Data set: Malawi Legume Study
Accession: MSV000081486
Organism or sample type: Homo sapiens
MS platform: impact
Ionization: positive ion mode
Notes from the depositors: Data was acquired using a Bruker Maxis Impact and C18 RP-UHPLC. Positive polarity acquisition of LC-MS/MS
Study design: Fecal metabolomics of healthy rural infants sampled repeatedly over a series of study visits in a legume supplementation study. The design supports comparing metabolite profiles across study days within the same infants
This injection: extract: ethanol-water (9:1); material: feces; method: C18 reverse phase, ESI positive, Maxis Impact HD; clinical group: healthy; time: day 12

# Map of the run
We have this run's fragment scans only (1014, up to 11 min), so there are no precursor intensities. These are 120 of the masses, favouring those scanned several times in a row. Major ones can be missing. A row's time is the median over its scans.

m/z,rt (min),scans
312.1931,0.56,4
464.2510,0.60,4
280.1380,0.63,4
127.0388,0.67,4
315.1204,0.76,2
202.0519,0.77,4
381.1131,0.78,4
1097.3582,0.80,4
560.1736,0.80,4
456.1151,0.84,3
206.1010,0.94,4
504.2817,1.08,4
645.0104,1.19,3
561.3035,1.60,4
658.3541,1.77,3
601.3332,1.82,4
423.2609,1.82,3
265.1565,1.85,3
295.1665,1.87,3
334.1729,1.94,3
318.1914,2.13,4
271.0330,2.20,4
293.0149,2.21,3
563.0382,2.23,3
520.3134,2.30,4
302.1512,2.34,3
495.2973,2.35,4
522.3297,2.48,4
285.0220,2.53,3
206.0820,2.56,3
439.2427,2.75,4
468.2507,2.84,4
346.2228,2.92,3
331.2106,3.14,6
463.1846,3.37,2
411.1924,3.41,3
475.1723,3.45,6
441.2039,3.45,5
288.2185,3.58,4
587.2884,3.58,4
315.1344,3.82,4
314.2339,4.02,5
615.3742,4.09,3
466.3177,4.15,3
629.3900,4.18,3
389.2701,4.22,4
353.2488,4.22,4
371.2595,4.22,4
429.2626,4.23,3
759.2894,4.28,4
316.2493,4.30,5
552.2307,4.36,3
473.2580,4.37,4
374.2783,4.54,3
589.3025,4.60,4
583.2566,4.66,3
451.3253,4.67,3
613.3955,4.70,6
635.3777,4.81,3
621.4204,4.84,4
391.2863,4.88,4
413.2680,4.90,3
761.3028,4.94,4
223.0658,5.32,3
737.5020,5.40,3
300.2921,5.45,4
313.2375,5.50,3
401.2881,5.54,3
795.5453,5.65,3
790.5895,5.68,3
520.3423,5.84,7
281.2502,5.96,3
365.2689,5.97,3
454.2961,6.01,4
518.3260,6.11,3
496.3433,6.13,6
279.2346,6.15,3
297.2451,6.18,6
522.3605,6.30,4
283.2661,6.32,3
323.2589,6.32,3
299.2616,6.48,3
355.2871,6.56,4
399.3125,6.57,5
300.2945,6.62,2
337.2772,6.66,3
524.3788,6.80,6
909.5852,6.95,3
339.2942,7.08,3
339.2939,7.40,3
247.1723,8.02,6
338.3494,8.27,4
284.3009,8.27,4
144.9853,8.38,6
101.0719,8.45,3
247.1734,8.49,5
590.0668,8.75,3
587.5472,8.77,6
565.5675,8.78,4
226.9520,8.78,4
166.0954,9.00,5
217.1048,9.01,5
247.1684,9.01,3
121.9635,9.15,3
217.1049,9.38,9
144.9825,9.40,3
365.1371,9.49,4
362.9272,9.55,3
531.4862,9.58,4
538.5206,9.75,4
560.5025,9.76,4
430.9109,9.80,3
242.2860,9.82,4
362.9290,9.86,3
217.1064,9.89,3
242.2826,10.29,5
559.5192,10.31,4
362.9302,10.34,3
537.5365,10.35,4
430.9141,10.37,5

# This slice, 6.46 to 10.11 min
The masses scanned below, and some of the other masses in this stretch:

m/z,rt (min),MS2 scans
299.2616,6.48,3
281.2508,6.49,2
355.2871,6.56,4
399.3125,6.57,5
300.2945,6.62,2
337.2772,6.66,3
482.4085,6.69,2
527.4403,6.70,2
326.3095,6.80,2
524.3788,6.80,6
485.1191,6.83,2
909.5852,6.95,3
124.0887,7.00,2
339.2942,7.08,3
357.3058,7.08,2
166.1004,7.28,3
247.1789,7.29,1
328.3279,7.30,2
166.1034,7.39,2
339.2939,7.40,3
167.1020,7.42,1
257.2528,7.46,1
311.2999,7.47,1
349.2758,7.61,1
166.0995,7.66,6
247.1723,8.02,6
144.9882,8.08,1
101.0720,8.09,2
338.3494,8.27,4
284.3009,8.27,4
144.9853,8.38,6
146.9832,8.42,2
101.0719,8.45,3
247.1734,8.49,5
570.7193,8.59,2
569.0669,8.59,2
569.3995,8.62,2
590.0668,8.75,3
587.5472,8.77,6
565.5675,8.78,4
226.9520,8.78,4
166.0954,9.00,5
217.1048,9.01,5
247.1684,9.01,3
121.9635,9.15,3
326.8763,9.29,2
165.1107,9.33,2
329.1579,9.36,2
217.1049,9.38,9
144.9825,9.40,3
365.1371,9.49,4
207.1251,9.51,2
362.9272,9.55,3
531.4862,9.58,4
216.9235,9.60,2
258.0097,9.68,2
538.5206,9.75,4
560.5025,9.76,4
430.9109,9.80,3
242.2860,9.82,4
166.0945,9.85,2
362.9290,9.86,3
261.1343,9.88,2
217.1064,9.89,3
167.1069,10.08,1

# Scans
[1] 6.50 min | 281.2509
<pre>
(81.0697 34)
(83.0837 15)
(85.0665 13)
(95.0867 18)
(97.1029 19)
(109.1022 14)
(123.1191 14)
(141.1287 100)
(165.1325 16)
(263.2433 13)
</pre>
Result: The ion at 141.1287 would be the monomer if this is a proton-bound dimer. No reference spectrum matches. Formula: undetermined. Small ions: 141.1287 C9H17O+, 95.0867 C7H11+, 81.0697 C6H9+.

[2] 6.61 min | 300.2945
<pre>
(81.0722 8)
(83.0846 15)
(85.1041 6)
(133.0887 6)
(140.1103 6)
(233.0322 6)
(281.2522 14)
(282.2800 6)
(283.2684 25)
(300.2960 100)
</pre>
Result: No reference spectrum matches. Formula: undetermined. Precursor loses NH3 to 283.2684. Small ions: 83.0846 C6H11+.

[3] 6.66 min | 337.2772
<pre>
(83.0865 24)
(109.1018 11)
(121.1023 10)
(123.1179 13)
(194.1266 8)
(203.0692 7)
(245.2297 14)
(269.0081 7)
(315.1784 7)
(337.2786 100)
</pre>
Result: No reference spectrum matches. Formula: undetermined. Small ions: 123.1179 C9H15+, 121.1023 C9H13+, 109.1018 C8H13+, 83.0865 C6H11+.

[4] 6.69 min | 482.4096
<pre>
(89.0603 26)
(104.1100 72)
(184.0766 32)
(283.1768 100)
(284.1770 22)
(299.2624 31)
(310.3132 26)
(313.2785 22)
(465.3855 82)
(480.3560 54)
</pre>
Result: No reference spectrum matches. Formula: undetermined. Precursor loses NH3 to 465.3855. Small ions: 89.0603 C4H9O2+. Often a marker: 89.0603 (polyethylene glycol unit); isomers are possible.

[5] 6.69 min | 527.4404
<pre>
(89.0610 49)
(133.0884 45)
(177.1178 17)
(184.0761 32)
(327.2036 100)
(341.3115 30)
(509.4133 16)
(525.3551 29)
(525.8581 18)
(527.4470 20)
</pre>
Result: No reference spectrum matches. Formula: undetermined. Small ions: 89.0610 C4H9O2+. Often a marker: 89.0610 (polyethylene glycol unit); isomers are possible.

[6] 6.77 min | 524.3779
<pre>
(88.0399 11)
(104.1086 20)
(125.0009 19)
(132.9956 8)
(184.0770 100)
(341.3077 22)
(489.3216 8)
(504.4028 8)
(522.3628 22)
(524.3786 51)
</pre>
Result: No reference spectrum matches. Formula: undetermined. Small ions: 88.0399 C3H6NO2+.

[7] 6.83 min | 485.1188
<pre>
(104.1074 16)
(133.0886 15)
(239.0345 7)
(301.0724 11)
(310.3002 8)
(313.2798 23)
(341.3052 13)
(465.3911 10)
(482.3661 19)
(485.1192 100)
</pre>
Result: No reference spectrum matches. Formula: undetermined. Small ions: 104.1074 C5H14NO+. Often a marker: 104.1074 (choline); isomers are possible.

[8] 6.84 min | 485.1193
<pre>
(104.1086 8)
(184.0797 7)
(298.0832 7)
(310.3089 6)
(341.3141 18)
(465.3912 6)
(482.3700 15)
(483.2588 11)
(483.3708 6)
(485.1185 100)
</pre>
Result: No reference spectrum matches. Formula: undetermined.

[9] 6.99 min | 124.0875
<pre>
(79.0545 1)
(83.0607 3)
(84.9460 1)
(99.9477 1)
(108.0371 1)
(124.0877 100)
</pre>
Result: The ion is C6H10N3+.

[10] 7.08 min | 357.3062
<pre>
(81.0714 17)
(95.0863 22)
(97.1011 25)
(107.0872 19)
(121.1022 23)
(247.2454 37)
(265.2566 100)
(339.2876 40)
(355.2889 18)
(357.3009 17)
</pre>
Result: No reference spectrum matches. Formula: undetermined. Small ions: 121.1022 C9H13+, 97.1011 C7H13+, 95.0863 C7H11+.

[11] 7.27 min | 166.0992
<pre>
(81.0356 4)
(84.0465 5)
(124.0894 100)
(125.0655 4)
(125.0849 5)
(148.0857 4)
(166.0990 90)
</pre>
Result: C8H12N3O+; most likely C8H11N3O as [M+H]+. No structure assigned.

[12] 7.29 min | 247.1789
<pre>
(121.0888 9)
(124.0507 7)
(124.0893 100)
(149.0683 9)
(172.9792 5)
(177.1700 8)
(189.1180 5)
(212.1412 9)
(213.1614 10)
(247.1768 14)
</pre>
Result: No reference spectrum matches. Candidate ion formulas, none certain: C15H23N2O+, score 0.11.

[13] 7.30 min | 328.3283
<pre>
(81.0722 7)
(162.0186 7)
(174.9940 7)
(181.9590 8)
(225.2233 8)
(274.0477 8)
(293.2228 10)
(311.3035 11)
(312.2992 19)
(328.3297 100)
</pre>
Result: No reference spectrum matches. Formula: undetermined. Precursor loses NH3 to 311.3035.

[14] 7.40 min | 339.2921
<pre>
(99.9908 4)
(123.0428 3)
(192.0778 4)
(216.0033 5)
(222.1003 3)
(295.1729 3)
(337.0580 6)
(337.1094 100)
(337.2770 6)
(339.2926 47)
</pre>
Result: Tentative composition C21H39O3+. A better scan would help confirm this. Much of the strong signal is not assigned to this ion.

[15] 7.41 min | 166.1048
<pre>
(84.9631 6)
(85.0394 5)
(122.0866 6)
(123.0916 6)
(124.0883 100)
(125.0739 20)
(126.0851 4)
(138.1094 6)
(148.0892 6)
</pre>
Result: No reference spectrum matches. Formula: undetermined.

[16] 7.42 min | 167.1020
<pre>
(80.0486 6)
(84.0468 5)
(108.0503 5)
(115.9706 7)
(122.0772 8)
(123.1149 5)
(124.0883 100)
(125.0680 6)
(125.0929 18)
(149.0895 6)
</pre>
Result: Tentative composition C8H12N3O+. What was isolated is the M+1 isotope of that ion.

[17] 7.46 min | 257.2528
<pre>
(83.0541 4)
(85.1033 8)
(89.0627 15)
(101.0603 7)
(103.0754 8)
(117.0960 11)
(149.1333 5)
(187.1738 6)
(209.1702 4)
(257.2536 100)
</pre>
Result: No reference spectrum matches. Formula: undetermined.

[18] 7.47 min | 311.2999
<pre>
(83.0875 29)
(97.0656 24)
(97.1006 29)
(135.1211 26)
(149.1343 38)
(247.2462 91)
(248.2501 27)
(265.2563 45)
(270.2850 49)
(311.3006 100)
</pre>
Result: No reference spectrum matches. Formula: undetermined. Precursor loses C2H6O to 265.2563. Small ions: 97.1006 C7H13+, 97.0656 C6H9O+.

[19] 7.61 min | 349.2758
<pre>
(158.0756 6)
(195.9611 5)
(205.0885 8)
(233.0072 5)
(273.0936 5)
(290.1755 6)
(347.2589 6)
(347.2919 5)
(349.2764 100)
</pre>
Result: Tentative composition C22H37O3+. A better scan would help confirm this.

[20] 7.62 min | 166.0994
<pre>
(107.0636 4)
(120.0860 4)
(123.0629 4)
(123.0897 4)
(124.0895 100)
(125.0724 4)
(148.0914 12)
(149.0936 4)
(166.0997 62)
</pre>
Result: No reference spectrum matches. Candidate ion formulas, none certain: C6H17NO2P+, score 0.09. Precursor loses C2H2O to 124.0895.

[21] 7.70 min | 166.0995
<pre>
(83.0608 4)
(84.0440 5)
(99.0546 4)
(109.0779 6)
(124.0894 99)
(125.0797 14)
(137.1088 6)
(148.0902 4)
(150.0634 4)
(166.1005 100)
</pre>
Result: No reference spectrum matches. Candidate ion formulas, none certain: C6H17NO2P+, score 0.13. Precursor loses C2H2O to 124.0894.

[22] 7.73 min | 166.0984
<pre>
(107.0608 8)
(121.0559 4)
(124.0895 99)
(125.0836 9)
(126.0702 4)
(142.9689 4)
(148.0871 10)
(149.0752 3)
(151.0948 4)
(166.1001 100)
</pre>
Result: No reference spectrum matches. Candidate ion formulas, none certain: C8H12N3O+, score 0.84. The first would be C8H11N3O as [M+H]+. Under C8H12N3O+: assigned ions: 148.0871 C8H10N3+, 107.0608 C6H7N2+. Precursor loses H2O to 148.0871.

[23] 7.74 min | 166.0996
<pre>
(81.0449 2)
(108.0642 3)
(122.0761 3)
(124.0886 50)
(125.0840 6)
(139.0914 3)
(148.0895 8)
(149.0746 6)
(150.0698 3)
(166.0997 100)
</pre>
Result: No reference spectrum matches. Candidate ion formulas, none certain: C6H17NO2P+, score 0.10. Precursor loses H2O to 148.0895, C2H2O to 124.0886.

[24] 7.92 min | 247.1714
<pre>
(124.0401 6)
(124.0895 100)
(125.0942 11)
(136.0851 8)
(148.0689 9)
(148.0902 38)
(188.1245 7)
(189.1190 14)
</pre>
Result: Tentative composition C16H23O2+. A better scan would help confirm this.

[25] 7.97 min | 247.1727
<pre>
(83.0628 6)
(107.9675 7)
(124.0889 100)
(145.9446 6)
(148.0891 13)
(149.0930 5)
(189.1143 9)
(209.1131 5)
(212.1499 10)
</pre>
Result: The ion at 124.0889 would be the monomer if this is a proton-bound dimer. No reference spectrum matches. Candidate ion formulas, none certain: C13H27O2S+, score 0.33.

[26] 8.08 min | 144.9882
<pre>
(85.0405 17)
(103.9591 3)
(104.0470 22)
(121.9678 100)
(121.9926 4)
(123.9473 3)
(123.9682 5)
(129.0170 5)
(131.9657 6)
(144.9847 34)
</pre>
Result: Likely inorganic or metal-containing ion.

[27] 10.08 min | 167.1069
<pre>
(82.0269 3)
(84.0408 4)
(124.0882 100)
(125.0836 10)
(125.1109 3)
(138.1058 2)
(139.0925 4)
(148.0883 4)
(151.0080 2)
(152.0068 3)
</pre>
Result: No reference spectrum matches. Candidate ion formulas, none certain: C10H15O2+, score 0.13.

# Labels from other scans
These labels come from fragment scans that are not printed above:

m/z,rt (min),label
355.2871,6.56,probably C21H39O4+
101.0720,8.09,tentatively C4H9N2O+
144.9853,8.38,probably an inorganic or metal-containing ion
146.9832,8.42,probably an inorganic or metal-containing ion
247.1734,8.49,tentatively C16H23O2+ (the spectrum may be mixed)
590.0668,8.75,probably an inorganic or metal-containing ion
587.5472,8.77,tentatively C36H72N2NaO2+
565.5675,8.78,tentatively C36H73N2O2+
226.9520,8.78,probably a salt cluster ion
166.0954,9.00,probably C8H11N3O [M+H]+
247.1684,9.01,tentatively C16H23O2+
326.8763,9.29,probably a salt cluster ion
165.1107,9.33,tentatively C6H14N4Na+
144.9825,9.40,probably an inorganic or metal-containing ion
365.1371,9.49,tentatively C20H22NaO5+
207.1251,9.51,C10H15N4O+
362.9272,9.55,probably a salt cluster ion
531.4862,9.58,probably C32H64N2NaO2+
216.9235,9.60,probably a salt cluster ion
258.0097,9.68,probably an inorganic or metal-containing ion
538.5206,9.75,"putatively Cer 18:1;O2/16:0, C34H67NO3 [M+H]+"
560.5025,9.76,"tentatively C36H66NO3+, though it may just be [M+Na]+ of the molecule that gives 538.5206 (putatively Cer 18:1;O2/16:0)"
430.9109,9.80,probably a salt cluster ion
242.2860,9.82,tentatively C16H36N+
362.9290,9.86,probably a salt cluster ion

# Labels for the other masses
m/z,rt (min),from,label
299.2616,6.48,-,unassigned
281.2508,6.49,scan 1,unassigned
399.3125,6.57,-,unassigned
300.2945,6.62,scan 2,unassigned
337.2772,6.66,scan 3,unassigned
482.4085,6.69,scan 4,unassigned
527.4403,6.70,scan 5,unassigned
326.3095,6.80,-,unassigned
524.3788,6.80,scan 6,unassigned
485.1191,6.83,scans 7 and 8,unassigned
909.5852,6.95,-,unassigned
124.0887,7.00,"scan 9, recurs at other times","probably C6H10N3+ (perhaps background, or a peak's tail)"
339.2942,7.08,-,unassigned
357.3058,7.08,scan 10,unassigned
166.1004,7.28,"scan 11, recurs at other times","probably C8H11N3O [M+H]+ (perhaps background, or a peak's tail)"
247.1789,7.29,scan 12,unassigned
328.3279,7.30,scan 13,unassigned
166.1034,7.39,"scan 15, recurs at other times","unassigned (perhaps background, or a peak's tail)"
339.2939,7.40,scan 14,tentatively C21H39O3+ (the spectrum may be mixed)
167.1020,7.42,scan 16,perhaps an isotope peak of C8H12N3O+
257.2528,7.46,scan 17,unassigned
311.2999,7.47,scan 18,unassigned
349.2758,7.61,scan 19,tentatively C22H37O3+
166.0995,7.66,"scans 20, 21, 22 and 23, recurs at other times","unassigned (perhaps background, or a peak's tail)"
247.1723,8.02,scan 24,tentatively C16H23O2+
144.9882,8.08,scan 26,probably an inorganic or metal-containing ion
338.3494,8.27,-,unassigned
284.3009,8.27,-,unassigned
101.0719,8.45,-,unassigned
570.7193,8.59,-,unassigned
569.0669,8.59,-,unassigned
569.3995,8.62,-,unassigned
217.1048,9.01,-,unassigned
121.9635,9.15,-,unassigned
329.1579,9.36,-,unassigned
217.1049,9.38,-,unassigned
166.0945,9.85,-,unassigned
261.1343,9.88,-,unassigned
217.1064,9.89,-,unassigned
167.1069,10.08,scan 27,unassigned